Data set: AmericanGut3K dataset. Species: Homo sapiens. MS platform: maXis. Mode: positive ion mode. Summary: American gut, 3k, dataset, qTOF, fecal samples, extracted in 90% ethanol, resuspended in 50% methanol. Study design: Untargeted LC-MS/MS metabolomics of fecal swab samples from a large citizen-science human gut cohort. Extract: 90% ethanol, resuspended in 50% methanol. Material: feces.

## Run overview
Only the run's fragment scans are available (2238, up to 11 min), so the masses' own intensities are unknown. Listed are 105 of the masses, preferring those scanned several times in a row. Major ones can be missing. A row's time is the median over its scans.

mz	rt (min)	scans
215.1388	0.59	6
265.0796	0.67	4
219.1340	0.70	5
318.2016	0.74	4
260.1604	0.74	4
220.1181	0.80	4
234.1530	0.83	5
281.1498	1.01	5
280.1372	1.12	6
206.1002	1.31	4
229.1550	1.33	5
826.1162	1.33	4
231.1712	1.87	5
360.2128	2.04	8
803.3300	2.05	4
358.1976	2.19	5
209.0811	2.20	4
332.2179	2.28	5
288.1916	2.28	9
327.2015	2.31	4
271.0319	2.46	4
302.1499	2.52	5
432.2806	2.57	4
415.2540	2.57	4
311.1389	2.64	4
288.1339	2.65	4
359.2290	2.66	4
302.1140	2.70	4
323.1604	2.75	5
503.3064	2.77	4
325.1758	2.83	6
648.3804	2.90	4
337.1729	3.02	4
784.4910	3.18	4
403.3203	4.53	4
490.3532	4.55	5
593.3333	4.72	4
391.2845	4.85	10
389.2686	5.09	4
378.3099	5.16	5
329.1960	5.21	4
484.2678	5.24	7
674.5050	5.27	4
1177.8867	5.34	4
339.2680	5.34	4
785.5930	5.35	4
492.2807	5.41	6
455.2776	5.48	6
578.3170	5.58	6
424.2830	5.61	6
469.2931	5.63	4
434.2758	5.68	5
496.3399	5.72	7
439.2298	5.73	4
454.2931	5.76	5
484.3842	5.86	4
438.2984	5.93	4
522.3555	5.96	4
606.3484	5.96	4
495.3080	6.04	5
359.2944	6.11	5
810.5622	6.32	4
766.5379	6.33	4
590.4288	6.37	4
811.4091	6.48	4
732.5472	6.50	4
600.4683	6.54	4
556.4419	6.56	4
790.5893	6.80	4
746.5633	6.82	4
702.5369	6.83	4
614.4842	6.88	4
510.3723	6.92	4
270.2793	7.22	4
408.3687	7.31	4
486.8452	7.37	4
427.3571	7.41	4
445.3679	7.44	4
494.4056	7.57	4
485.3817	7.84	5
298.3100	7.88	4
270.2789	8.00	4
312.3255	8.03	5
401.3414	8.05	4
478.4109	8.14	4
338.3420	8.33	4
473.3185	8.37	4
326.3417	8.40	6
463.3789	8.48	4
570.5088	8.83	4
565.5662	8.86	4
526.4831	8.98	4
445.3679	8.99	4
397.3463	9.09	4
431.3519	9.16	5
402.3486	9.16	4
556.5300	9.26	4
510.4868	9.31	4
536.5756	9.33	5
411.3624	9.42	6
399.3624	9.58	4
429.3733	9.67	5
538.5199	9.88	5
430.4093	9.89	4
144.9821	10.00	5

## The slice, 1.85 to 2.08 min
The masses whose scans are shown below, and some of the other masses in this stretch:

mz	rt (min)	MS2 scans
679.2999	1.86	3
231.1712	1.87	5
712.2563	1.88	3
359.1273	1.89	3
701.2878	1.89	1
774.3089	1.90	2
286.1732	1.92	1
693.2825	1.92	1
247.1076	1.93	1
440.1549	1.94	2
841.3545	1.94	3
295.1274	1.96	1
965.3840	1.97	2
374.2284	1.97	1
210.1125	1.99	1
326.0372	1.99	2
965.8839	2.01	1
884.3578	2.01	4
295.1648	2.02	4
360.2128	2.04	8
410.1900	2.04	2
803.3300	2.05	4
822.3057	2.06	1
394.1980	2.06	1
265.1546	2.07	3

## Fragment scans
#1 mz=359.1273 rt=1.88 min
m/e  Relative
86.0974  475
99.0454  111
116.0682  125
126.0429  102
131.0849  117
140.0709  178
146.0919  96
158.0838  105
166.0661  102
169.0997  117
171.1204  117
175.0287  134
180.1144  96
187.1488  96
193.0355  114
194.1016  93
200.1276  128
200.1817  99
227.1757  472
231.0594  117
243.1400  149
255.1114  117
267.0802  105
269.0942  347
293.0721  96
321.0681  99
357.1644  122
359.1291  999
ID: Small ions: 146.0919 C5H12N3O2+, 140.0709 C7H10NO2+, 131.0849 C10H11+.

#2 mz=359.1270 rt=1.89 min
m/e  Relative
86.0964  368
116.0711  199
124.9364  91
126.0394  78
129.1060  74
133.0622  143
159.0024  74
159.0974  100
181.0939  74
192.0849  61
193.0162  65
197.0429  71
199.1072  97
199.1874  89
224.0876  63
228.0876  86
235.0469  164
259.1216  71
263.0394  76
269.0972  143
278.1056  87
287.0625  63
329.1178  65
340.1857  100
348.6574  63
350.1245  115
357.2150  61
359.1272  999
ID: Small ions: 116.0711 C5H10NO2+, 86.0964 C5H12N+. Possible markers: 86.0964 (leucine or isoleucine immonium).

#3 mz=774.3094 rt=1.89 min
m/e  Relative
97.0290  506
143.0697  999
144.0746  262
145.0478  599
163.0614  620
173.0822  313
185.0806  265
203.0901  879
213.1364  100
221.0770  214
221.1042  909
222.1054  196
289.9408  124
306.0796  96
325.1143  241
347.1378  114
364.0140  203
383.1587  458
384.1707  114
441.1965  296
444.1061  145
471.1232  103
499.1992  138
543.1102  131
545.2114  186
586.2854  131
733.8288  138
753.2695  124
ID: Small ions: 173.0822 C9H9N4+, 97.0290 C5H5O2+.

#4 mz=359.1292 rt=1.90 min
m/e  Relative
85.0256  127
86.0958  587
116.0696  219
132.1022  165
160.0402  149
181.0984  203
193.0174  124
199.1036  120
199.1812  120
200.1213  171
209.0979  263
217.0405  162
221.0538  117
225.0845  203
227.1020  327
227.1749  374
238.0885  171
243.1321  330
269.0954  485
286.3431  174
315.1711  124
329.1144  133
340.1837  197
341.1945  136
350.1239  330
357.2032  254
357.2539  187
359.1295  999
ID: Small ions: 132.1022 C6H14NO2+, 86.0958 C5H12N+. Possible markers: 86.0958 (leucine or isoleucine immonium).

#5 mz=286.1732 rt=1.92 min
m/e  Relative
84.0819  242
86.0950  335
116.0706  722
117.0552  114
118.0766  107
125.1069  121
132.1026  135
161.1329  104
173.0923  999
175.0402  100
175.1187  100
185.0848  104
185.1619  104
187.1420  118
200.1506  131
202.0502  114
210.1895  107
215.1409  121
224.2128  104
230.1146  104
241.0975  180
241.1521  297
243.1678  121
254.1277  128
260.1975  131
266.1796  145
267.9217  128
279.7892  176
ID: Neutral losses: HNCO to 243.1678, CH3NO to 241.1521. Small ions: 116.0706 C5H10NO2+.

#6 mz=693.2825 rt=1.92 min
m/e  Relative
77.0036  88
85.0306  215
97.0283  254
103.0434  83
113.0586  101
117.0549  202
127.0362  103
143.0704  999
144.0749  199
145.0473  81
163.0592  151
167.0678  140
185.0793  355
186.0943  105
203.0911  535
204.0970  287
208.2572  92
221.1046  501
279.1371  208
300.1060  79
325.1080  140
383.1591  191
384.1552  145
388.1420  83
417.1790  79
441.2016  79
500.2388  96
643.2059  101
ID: Small ions: 143.0704 C7H11O3+, 117.0549 C5H9O3+, 97.0283 C5H5O2+.

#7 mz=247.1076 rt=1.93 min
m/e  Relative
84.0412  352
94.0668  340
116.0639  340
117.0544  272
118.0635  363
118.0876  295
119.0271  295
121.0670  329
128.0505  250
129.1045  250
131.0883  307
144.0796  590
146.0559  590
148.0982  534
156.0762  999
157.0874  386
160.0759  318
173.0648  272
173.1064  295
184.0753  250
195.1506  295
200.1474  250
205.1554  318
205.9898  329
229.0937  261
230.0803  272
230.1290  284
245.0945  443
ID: Best ion formula, uncertain: C13H15N2O3+. Much of the strong signal is not assigned to this ion.

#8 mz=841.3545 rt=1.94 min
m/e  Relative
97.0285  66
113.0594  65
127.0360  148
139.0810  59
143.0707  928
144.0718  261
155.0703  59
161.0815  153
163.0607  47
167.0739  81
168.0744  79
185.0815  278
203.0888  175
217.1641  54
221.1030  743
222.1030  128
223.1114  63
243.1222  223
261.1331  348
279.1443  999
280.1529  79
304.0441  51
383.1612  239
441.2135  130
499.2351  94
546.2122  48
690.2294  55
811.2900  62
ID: C33H61O24+; most likely C33H60O24 as [M+H]+. No structure assigned. Confidence 0.73.
Peak assignments: 97.0285: C5H5O2+; 113.0594: C6H9O2+; 143.0707: C7H11O3+; 155.0703: C8H11O3+; 161.0815: C7H13O4+; 163.0607: C6H11O5+; 185.0815: C9H13O4+; 222.1030: C16H14O+•; 223.1114: C16H15O+; 243.1222: C12H19O5+; 261.1331: C12H21O6+; 279.1443: C12H23O7+; 441.2135: C22H33O9+

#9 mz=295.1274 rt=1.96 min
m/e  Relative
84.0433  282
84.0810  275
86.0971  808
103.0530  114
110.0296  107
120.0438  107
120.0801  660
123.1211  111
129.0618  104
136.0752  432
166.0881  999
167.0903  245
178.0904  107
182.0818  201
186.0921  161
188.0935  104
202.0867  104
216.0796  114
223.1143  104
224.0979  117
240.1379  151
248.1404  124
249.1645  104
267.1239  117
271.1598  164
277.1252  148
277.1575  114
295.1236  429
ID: The ion is C14H19N2O5+. This scan alone may not settle the call.

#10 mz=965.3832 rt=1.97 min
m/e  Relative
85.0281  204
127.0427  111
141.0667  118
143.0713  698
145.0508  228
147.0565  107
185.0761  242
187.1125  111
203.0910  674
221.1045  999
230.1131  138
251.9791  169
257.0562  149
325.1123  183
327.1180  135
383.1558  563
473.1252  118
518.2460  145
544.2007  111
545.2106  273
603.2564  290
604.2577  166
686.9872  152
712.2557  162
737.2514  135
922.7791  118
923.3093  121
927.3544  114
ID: Small ions: 145.0508 C7H5N4+, 85.0281 C4H5O2+.

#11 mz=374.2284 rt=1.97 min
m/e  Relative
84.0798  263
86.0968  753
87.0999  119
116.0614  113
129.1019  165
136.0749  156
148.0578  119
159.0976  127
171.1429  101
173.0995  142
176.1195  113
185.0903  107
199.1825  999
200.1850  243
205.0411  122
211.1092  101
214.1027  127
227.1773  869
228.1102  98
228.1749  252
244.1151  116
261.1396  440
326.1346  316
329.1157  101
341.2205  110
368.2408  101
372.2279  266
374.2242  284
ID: Best ion formula, uncertain: C17H32N3O6+.

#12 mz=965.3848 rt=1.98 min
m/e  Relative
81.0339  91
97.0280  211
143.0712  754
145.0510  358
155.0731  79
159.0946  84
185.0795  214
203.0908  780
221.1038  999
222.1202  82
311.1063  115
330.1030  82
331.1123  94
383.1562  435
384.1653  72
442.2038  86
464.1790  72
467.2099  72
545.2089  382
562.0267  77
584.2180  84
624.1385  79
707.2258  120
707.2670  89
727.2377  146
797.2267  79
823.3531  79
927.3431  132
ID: Best ion formula, uncertain: C38H58N10NaO18+. Another ion of the same compound would help confirm this. Confidence 0.68.
Peak assignments: 81.0339: C5H5O+; 97.0280: C5H5O2+; 143.0712: C8H10NNa+•; 145.0510: C7H5N4+; 185.0795: C8H10N4Na+

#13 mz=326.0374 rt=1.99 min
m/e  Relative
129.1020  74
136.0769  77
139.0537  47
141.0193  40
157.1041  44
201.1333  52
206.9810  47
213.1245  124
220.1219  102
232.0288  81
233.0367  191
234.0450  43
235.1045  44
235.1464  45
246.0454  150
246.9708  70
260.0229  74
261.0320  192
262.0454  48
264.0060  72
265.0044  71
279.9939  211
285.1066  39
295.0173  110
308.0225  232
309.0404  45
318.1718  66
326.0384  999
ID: Best ion formula, uncertain: C11H12N5O3S2+.

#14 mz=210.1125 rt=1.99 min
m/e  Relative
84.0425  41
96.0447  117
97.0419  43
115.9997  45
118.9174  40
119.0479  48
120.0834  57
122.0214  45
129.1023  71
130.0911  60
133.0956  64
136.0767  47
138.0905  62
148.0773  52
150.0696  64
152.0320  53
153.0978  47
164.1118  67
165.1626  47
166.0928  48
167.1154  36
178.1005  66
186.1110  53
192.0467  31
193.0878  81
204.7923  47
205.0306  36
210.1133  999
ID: The ion is C11H16NO3+.

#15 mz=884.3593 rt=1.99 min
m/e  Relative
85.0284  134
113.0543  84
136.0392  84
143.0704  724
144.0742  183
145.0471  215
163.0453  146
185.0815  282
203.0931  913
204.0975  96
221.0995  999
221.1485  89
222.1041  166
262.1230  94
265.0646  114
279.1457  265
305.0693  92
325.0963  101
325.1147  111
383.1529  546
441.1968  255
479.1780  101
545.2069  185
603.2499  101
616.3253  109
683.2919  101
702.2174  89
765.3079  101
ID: Small ions: 143.0704 C7H11O3+, 85.0284 C4H5O2+.

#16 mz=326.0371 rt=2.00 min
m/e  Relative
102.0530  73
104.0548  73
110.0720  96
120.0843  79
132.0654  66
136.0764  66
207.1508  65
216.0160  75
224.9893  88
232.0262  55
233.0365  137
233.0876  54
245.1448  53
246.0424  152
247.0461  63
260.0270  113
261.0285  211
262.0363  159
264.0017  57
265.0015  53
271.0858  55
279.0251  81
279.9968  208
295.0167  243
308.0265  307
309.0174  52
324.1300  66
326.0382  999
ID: Likely Urothion, CSc1c(C(O)CO)sc2nc3nc(N)[nH]c(=O)c3nc12 (C11H11N5O3S2, [M+H]+).

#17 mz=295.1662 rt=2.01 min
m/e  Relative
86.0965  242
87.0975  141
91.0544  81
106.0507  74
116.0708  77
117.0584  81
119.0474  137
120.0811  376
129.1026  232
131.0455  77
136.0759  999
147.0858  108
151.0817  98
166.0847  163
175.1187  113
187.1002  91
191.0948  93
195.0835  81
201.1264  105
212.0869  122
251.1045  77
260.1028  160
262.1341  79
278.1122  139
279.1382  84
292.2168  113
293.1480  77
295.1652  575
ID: C15H23N2O4+; most likely C15H22N2O4 as [M+H]+. No structure assigned. This scan alone may not settle the call. Confidence 0.82.
Peak assignments: 86.0965: C5H12N+; 91.0544: C7H7+; 106.0507: C3H8NO3+ loss of C12H15NO; 116.0708: C5H10NO2+ loss of C10H13NO2; 120.0811: C8H10N+ loss of C7H13NO4; 129.1026: C6H13N2O+ loss of C9H10O3; 131.0455: C4H7N2O3+ loss of C11H16O; 136.0759: C8H10NO+ loss of C7H13NO3; 201.1264: C14H17O+ loss of CH6N2O3; 295.1652: precursor
Chance of each structure for C15H22N2O4 [M+H]+: H-Tyr-Leu-OH, CC(C)CC(NC(=O)C(N)Cc1ccc(O)cc1)C(=O)O 0.13; H-Tyr-Ile-OH, CCC(C)C(NC(=O)C(N)Cc1ccc(O)cc1)C(=O)O 0.04; none of these 0.83

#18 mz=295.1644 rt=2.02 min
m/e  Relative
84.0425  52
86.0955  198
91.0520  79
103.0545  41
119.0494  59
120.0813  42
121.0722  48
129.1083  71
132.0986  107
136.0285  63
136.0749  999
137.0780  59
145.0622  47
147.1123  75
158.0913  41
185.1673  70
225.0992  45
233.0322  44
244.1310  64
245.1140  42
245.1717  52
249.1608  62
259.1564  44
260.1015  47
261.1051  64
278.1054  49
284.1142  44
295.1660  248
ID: [M+H]+ of C15H22N2O4; a weak lead is H-Tyr-Ile-OH, CCC(C)C(NC(=O)C(N)Cc1ccc(O)cc1)C(=O)O or something close to it. Confidence 0.65. Class: Carboxylic acids and derivatives.
Peak assignments: 86.0955: C5H12N+; 103.0545: C8H7+ loss of C7H16N2O4; 119.0494: C8H7O+ loss of C7H16N2O3; 120.0813: C8H10N+ loss of C7H13NO4; 136.0749: C8H10NO+ loss of C7H13NO3; 147.1123: C6H15N2O2+ loss of C9H8O2; 295.1660: precursor
Chance of each structure for C15H22N2O4 [M+H]+: H-Tyr-Ile-OH, CCC(C)C(NC(=O)C(N)Cc1ccc(O)cc1)C(=O)O 0.15; H-Tyr-Leu-OH, CC(C)CC(NC(=O)C(N)Cc1ccc(O)cc1)C(=O)O 0.13; CCCCC(NC(=O)C(N)Cc1ccc(O)cc1)C(=O)O 0.04; none of these 0.68

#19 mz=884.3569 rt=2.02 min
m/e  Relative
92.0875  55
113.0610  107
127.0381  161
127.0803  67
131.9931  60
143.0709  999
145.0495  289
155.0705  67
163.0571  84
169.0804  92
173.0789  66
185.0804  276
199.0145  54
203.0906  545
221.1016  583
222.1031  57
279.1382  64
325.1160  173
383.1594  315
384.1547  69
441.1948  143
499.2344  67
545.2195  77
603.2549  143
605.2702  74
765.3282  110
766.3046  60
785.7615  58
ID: Small ions: 155.0705 C8H11O3+, 145.0495 C6H9O4+.

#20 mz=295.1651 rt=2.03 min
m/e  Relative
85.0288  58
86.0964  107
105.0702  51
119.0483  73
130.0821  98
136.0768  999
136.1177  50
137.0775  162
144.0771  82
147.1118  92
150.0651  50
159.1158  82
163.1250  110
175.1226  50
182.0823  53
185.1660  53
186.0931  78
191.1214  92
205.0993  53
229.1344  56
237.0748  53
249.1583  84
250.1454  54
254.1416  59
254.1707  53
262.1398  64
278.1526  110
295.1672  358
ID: The ion is C15H23N2O4+.

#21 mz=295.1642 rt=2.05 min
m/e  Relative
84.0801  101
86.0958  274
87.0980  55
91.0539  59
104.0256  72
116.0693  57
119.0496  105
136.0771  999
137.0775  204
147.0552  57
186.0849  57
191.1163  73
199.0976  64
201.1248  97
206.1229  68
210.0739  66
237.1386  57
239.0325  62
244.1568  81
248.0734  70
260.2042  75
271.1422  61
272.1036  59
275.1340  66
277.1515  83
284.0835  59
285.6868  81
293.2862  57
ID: Best ion formula, uncertain: C15H23N2O4+.

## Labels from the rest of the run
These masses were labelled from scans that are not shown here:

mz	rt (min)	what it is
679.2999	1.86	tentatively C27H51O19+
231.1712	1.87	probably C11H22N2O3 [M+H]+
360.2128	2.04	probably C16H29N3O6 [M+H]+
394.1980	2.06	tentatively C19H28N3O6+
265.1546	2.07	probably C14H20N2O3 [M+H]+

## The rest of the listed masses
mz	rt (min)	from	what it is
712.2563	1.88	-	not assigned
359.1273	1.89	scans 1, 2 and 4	not assigned
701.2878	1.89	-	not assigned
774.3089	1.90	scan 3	not assigned
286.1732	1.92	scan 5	not assigned
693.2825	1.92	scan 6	not assigned
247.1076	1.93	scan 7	tentatively C13H15N2O3+ (the spectrum may be mixed)
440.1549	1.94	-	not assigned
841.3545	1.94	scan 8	probably C33H60O24 [M+H]+
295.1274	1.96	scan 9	probably C14H19N2O5+
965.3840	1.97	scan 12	tentatively C38H58N10NaO18+
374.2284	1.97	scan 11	tentatively C17H32N3O6+
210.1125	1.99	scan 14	probably C11H16NO3+
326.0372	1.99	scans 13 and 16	likely Urothion, C11H11N5O3S2 [M+H]+
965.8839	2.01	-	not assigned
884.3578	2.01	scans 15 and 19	not assigned
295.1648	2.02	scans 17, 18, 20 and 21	tentatively H-Tyr-Ile-OH or an isomer, C15H22N2O4 [M+H]+
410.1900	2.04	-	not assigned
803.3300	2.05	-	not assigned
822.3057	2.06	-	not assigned